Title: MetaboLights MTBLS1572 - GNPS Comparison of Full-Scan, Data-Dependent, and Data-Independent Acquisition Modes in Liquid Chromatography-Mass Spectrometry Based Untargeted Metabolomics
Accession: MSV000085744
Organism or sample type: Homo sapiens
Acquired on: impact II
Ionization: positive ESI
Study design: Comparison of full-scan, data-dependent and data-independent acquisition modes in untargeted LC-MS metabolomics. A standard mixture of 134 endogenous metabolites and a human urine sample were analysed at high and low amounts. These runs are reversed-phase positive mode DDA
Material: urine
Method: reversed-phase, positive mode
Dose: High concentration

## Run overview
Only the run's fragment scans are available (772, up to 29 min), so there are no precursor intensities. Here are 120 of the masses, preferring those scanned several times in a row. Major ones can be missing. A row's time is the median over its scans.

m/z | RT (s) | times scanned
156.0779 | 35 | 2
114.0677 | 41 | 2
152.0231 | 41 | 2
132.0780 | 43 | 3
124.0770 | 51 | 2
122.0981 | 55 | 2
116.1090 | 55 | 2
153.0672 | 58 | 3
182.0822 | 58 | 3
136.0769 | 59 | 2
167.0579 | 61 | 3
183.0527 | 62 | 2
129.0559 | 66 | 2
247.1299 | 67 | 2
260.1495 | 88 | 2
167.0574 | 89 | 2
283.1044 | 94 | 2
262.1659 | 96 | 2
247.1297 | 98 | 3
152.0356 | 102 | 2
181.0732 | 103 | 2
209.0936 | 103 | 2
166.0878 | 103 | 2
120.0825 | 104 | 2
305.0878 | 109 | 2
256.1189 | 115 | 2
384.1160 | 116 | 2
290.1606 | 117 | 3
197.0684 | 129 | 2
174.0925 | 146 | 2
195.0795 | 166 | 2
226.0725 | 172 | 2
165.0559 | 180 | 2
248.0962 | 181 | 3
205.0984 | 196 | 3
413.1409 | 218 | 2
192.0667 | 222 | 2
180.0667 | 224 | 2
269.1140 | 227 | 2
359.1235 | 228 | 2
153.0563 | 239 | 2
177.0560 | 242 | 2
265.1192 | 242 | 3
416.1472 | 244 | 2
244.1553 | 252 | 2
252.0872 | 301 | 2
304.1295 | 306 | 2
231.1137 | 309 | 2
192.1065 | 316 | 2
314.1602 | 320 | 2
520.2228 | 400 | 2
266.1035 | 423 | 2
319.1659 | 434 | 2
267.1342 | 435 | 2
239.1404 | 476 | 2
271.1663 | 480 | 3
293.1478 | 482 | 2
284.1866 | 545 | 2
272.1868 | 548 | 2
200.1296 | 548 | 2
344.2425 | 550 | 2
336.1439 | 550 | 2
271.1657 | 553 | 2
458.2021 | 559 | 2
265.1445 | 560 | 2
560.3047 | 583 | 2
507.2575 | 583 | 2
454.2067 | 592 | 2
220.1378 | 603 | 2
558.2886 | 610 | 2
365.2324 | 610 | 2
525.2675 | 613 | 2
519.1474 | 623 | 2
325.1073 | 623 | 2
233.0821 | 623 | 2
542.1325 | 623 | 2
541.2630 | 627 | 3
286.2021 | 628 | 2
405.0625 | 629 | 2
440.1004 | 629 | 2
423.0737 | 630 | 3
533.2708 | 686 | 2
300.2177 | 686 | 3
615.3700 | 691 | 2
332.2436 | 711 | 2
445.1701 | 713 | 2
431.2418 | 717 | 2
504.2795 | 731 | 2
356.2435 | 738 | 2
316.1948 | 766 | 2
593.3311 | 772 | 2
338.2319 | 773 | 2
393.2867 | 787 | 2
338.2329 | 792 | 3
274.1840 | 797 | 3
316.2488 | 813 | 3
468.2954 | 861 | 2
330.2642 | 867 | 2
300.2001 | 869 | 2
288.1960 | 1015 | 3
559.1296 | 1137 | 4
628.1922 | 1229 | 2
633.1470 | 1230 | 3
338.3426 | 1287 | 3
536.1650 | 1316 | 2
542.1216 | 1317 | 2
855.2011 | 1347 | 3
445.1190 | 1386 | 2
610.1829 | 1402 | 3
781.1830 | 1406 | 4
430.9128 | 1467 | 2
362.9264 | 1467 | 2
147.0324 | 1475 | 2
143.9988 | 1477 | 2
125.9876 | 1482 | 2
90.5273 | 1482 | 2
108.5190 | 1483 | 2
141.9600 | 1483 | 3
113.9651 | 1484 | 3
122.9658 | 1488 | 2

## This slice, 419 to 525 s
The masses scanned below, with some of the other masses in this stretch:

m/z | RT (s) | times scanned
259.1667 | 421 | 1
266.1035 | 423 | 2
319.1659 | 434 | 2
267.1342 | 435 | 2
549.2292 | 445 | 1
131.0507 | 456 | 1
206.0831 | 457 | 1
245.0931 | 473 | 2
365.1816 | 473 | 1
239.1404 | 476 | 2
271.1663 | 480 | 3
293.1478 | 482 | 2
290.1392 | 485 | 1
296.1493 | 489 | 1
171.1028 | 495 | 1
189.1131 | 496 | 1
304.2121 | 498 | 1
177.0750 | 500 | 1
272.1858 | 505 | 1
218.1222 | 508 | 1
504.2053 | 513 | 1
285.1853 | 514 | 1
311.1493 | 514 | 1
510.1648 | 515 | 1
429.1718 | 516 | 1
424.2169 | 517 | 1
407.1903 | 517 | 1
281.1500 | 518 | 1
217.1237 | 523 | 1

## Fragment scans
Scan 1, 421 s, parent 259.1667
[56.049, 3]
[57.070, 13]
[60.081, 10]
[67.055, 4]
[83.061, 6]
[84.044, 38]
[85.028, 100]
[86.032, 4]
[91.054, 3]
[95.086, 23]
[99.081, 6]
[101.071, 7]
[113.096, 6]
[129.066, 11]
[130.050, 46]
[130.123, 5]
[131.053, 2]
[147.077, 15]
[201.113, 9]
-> [M+H]+ of C12H22N2O4; a weak lead is Gln-C7:0, CCCCCCC(=O)NC(CCC(N)=O)C(=O)O or something close to it. Confidence 0.70. Likely class: Carboxylic acids and derivatives.
Chance of each structure for C12H22N2O4 [M+H]+:
Gln-C7:0, CCCCCCC(=O)NC(CCC(N)=O)C(=O)O (0.06)
4-methylhexanoylglutamine, CCC(C)CCC(=O)NC(CCC(N)=O)C(=O)O (0.06)
something else (0.88)
Peaks:
201.113 C10H17O4+ loss of C2H6N2
147.077 C5H11N2O3+ loss of C7H12O
130.123 C7H16NO+ loss of C5H7NO3
130.050 C5H8NO3+ loss of C7H15NO
129.066 C5H9N2O2+ loss of C7H14O2
113.096 C7H13O+ loss of C5H10N2O3
101.071 C4H9N2O+ loss of C8H14O3
99.081 C6H11O+ loss of C6H12N2O3
95.086 C7H11+ loss of C5H12N2O4
85.028 C4H5O2+ loss of C8H18N2O2
84.044 C4H6NO+ loss of C8H17NO3
83.061 C4H7N2+ loss of C8H16O4
67.055 C5H7+ loss of C7H16N2O4
60.081 C3H10N+ loss of C9H13NO4
57.070 C4H9+

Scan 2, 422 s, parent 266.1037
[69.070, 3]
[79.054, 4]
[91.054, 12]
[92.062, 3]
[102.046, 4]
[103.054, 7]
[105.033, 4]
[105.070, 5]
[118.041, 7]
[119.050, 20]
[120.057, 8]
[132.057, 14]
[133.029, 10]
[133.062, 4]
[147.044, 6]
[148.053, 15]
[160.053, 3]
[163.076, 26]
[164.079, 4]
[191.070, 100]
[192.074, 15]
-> Losses from the precursor: C2H5NO2 to 191.070. Ranked ion formulas (unconfirmed): C13H16NO5+, score 0.72. Top candidate: [M+H]+ of C13H15NO5. If C13H16NO5+: fragment formulas: 191.070 C11H11O3+, 163.076 C10H11O2+, 147.044 C9H7O2+, 133.029 C8H5O2+, 119.050 C8H7O+, 105.070 C8H9+, 105.033 C7H5O+, 103.054 C8H7+, 91.054 C7H7+, 79.054 C6H7+.

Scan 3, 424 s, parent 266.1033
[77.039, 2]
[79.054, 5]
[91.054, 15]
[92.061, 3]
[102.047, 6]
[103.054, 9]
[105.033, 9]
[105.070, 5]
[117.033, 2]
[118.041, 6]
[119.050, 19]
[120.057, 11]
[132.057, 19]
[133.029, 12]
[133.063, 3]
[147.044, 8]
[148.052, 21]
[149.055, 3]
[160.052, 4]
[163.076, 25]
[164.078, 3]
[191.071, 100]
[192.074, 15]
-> Losses from the precursor: C2H5NO2 to 191.071. Ranked ion formulas (unconfirmed): C13H16NO5+, score 0.73. Top candidate: [M+H]+ of C13H15NO5. If C13H16NO5+: peaks explained: 191.071 C11H11O3+, 163.076 C10H11O2+, 147.044 C9H7O2+, 133.029 C8H5O2+, 119.050 C8H7O+, 105.070 C8H9+, 105.033 C7H5O+, 103.054 C8H7+, 91.054 C7H7+, 79.054 C6H7+.

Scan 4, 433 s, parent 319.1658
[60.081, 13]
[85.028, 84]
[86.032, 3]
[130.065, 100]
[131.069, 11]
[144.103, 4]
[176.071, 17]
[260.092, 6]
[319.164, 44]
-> [M+H]+ of C17H22N2O4; best candidate, uncertain: C[N+](C)(C)CC(CC(=O)[O-])OC(=O)Cc1c[nH]c2ccccc12. Confidence 0.53.
Chance of each structure for C17H22N2O4 [M+H]+:
C[N+](C)(C)CC(CC(=O)[O-])OC(=O)Cc1c[nH]c2ccccc12 (0.53)
C[N+](C)(C)CC(CC(=O)[O-])OC(=O)Cn1ccc2ccccc21 (in silico) (0.03)
something else (0.44)
Peaks:
319.164 C17H23N2O4+ (precursor)
260.092 C14H14NO4+ loss of C3H9N
176.071 C10H10NO2+ loss of C7H13NO2
144.103 C7H14NO2+ loss of C10H9NO2
130.065 C9H8N+ loss of C8H15NO4
85.028 C4H5O2+
60.081 C3H10N+

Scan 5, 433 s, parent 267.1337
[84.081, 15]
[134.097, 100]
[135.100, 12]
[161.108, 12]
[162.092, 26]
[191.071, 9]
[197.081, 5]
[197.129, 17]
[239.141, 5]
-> Likely formula C13H18N2O4 ([M+H]+, ion C13H19N2O4+). Confidence 0.89.
Chance of each structure for C13H18N2O4 [M+H]+:
CC(=O)NC(CCCCn1cccc1C=O)C(=O)O (in silico) (0.19)
something else (0.81)
Peaks:
239.141 C12H19N2O3+ loss of CO
197.129 C10H17N2O2+ loss of C3H2O2
197.081 C10H13O4+ loss of C3H6N2
191.071 C11H11O3+ loss of C2H8N2O
162.092 C10H12NO+ loss of C3H7NO3
161.108 C10H13N2+ loss of C3H6O4
134.097 C9H12N+ loss of C4H7NO4
84.081 C5H10N+ loss of C8H9NO4

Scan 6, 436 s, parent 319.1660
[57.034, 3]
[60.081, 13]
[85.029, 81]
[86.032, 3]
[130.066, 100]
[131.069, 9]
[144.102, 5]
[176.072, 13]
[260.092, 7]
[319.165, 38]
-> [M+H]+ of C17H22N2O4; best candidate, uncertain: C[N+](C)(C)CC(CC(=O)[O-])OC(=O)Cc1c[nH]c2ccccc12. Confidence 0.63.
Chance of each structure for C17H22N2O4 [M+H]+:
C[N+](C)(C)CC(CC(=O)[O-])OC(=O)Cc1c[nH]c2ccccc12 (0.63)
something else (0.37)
Peaks:
319.165 C17H23N2O4+ (precursor)
260.092 C14H14NO4+ loss of C3H9N
176.072 C10H10NO2+ loss of C7H13NO2
144.102 C7H14NO2+ loss of C10H9NO2
130.066 C9H8N+ loss of C8H15NO4
85.029 C4H5O2+
60.081 C3H10N+

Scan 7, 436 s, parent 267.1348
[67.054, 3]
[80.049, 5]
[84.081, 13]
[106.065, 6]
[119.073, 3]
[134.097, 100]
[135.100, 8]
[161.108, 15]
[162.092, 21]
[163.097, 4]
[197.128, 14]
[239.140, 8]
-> Likely formula C13H18N2O4 ([M+H]+, ion C13H19N2O4+). Confidence 0.89.
Chance of each structure for C13H18N2O4 [M+H]+:
CC(=O)NC(CCCCn1cccc1C=O)C(=O)O (in silico) (0.19)
something else (0.81)
Peaks:
239.140 C12H19N2O3+ loss of CO
197.128 C10H17N2O2+ loss of C3H2O2
162.092 C10H12NO+ loss of C3H7NO3
161.108 C10H13N2+ loss of C3H6O4
134.097 C9H12N+ loss of C4H7NO4
106.065 C7H8N+ loss of C6H11NO4
84.081 C5H10N+ loss of C8H9NO4
80.049 C5H6N+ loss of C8H13NO4

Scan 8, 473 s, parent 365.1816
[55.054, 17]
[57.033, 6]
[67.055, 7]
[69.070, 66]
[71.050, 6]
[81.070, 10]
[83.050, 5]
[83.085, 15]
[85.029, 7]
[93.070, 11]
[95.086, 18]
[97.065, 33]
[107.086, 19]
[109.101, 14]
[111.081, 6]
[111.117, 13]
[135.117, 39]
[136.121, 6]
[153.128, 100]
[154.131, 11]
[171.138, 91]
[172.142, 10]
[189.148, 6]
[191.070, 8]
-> Likely formula C16H28O9 ([M+H]+, ion C16H29O9+). Confidence 0.83.
Peaks:
191.070 C11H11O3+
189.148 C10H21O3+ loss of C6H8O6
171.138 C10H19O2+ loss of C6H10O7
153.128 C10H17O+
135.117 C10H15+
111.117 C8H15+
111.081 C7H11O+
109.101 C8H13+
107.086 C8H11+
97.065 C6H9O+
95.086 C7H11+
93.070 C7H9+
85.029 C4H5O2+
83.085 C6H11+
83.050 C5H7O+
81.070 C6H9+
71.050 C4H7O+
69.070 C5H9+
67.055 C5H7+
57.033 C3H5O+
55.054 C4H7+

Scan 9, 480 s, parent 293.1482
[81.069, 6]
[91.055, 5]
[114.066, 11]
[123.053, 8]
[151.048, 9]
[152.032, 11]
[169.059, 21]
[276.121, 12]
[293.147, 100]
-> A weak lead: FA 8:1 amide of glutamine, C13H22N2O4, [M+Na]+. Confidence 0.55.
Peaks:
293.147 C13H22N2NaO4+ (precursor)
276.121 C13H19NNaO4+ loss of NH3
169.059 C5H10N2NaO3+ loss of C8H12O
152.032 C5H7NNaO3+ loss of C8H15NO
151.048 C5H8N2NaO2+ loss of C8H14O2
123.053 C4H8N2NaO+ loss of C9H14O3
91.055 C7H7+

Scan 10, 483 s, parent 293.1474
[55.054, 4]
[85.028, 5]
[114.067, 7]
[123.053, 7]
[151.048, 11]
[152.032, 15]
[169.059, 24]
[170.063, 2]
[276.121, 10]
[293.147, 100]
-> A weak lead: FA 8:1 amide of glutamine, C13H22N2O4, [M+Na]+. Confidence 0.55.
Peaks:
293.147 C13H22N2NaO4+ (precursor)
276.121 C13H19NNaO4+ loss of NH3
169.059 C5H10N2NaO3+ loss of C8H12O
152.032 C5H7NNaO3+ loss of C8H15NO
151.048 C5H8N2NaO2+ loss of C8H14O2
123.053 C4H8N2NaO+ loss of C9H14O3
85.028 C4H5O2+
55.054 C4H7+

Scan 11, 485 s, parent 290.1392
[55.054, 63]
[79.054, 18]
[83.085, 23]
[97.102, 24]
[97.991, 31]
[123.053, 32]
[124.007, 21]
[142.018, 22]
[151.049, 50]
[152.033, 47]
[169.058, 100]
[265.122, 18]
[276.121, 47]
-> Low-mass fragments fit 97.102 C7H13+, 83.085 C6H11+, 55.054 C4H7+.

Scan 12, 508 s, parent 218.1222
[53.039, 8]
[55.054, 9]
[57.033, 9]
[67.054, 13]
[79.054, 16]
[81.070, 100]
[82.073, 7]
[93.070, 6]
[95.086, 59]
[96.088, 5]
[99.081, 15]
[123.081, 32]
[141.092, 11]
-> Ion formula probably C10H20NO2S+. Confidence 0.68.
Peaks:
141.092 C8H13O2+ loss of C2H7NS
123.081 C8H11O+
99.081 C6H11O+ loss of C4H9NOS
95.086 C7H11+ loss of C3H9NO2S
93.070 C7H9+
81.070 C6H9+ loss of C4H11NO2S
79.054 C6H7+
67.054 C5H7+ loss of C5H13NO2S
57.033 C3H5O+ loss of C7H15NOS
55.054 C4H7+ loss of C6H13NO2S
53.039 C4H5+ loss of C6H15NO2S

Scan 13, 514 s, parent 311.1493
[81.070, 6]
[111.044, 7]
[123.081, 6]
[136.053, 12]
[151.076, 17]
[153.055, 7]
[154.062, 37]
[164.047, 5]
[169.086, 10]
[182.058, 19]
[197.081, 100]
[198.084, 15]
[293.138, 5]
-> Likely formula C16H22O6 ([M+H]+, ion C16H23O6+). Confidence 0.76.
Chance of each structure for C16H22O6 [M+H]+:
COC1=C(OC)C(=O)C(CCC(C)CCC(=O)O)=C(C)C1=O (0.23)
COc1c(O)c(C)c2c(c1OC)OC(C)(CCC(=O)O)CC2 (0.14)
something else (0.63)
Peaks:
293.138 C16H21O5+ loss of H2O
197.081 C10H13O4+ loss of C6H10O2
169.086 C9H13O3+ loss of C7H10O3
153.055 C8H9O3+ loss of C8H14O3
151.076 C9H11O2+ loss of C7H12O4
123.081 C8H11O+ loss of C8H12O5
111.044 C6H7O2+
81.070 C6H9+

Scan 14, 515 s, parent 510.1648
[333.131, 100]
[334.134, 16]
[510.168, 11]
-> Ion formula probably C22H30NaO12+. The selected precursor is its M+1 isotope peak. Confidence 0.61.

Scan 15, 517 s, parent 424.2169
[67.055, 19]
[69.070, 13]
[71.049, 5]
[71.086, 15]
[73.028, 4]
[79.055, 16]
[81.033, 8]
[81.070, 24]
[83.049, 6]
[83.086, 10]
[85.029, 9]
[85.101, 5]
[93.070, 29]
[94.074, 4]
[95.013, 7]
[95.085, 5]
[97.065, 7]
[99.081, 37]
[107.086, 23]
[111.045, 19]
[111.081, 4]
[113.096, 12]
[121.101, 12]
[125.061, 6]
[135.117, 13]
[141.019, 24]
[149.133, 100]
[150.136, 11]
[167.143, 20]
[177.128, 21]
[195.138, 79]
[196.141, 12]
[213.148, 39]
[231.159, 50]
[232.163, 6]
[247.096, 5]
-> Likely formula C18H30O10 ([M+NH4]+, ion C18H34NO10+). Confidence 0.98.
Peaks:
231.159 C12H23O4+ loss of C6H11NO6
213.148 C12H21O3+
195.138 C12H19O2+
177.128 C12H17O+
167.143 C11H19O+
149.133 C11H17+
141.019 C6H5O4+
135.117 C10H15+
125.061 C7H9O2+
121.101 C9H13+
113.096 C7H13O+
111.081 C7H11O+
111.045 C6H7O2+
107.086 C8H11+
99.081 C6H11O+
97.065 C6H9O+
95.085 C7H11+
95.013 C5H3O2+
93.070 C7H9+
85.101 C6H13+
85.029 C4H5O2+
83.086 C6H11+
83.049 C5H7O+
81.070 C6H9+
81.033 C5H5O+
79.055 C6H7+
73.028 C3H5O2+
71.086 C5H11+
71.049 C4H7O+
69.070 C5H9+
67.055 C5H7+

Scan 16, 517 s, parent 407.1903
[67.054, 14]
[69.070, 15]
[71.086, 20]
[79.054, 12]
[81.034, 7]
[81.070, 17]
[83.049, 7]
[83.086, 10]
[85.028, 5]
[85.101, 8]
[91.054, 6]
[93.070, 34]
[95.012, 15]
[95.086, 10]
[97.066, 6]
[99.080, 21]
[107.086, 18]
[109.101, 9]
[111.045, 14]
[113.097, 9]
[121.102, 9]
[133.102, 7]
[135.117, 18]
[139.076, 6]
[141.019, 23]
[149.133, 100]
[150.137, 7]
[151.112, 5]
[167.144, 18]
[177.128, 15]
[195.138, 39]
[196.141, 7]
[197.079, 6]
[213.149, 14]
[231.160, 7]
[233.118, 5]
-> Appears at about the same time as scan 15, and together they fit one molecule, C18H30O10, as [M+NH4]+ there and [M+H]+ here. That would make the ion C18H31O10+.
Peaks:
231.160 C12H23O4+ loss of C6H8O6
213.149 C12H21O3+ loss of C6H10O7
197.079 C10H13O4+
195.138 C12H19O2+
177.128 C12H17O+
167.144 C11H19O+
151.112 C10H15O+
149.133 C11H17+
141.019 C6H5O4+
139.076 C8H11O2+
135.117 C10H15+
133.102 C10H13+
121.102 C9H13+
113.097 C7H13O+
111.045 C6H7O2+
109.101 C8H13+
107.086 C8H11+
99.080 C6H11O+
97.066 C6H9O+
95.086 C7H11+
95.012 C5H3O2+
93.070 C7H9+
91.054 C7H7+
85.101 C6H13+
85.028 C4H5O2+
83.086 C6H11+
83.049 C5H7O+
81.070 C6H9+
81.034 C5H5O+
79.054 C6H7+
71.086 C5H11+
69.070 C5H9+
67.054 C5H7+

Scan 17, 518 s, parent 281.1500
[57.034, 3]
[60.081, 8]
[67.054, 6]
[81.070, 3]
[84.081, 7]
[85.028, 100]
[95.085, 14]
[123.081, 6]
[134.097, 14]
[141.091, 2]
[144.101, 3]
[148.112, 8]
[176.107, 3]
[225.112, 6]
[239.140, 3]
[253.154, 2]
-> Ranked ion formulas (unconfirmed): C14H21N2O4+, score 0.63. Top candidate: [M+H]+ of C14H20N2O4. If C14H21N2O4+: fragment formulas: 225.112 C12H17O4+, 148.112 C10H14N+, 134.097 C9H12N+, 123.081 C8H11O+, 95.085 C7H11+, 85.028 C4H5O2+, 84.081 C5H10N+, 67.054 C5H7+, 60.081 C3H10N+.

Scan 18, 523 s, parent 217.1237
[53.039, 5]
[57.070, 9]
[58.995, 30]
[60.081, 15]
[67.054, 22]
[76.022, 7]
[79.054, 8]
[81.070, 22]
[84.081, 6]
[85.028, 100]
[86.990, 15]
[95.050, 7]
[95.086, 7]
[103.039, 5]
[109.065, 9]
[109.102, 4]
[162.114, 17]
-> Low-mass fragments fit 84.081 C5H10N+, 60.081 C3H10N+, 57.070 C4H9+.

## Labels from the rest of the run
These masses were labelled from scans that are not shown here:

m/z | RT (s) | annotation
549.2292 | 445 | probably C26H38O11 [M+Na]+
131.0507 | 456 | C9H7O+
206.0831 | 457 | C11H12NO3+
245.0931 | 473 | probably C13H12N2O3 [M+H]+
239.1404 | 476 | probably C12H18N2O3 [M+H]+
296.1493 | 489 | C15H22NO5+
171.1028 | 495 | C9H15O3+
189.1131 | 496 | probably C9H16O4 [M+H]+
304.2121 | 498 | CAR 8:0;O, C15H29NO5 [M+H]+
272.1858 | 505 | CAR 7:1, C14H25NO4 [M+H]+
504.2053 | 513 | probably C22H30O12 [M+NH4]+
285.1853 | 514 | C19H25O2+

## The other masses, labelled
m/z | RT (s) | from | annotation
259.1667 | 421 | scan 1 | tentatively Gln-C7:0 or an isomer, C12H22N2O4 [M+H]+
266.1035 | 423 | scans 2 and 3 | unknown
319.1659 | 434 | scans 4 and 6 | tentatively C[N+](C)(C)CC(CC(=O)[O-])OC(=O)Cc1c[nH]c2ccccc12, C17H22N2O4 [M+H]+
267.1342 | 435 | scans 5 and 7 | probably C13H18N2O4 [M+H]+
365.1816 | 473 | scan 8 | probably C16H28O9 [M+H]+
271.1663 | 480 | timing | probably [M+H]+ of the molecule that gives 293.1478 (tentatively FA 8:1 amide of glutamine)
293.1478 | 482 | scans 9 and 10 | tentatively FA 8:1 amide of glutamine, C13H22N2O4 [M+Na]+
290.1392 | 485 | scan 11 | unknown
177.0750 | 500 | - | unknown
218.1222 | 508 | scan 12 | tentatively C10H20NO2S+
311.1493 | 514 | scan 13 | probably C16H22O6 [M+H]+
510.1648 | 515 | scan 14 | perhaps an isotope peak of C22H30NaO12+
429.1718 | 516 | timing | probably [M+Na]+ of the molecule that gives 407.1903 (C18H30O10)
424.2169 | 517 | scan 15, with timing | probably [M+NH4]+ of the molecule that gives 407.1903 (C18H30O10)
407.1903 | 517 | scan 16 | probably C18H30O10 [M+H]+
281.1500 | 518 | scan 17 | unknown
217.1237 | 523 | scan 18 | unknown

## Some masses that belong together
- At 482 s, 2 masses probably come from one molecule, tentatively FA 8:1 amide of glutamine (C13H22N2O4): 293.1478 [M+Na]+ and 271.1663 [M+H]+.
- At 517 s, 3 masses probably come from one molecule, C18H30O10: 407.1903 [M+H]+, 429.1718 [M+Na]+ and 424.2169 [M+NH4]+.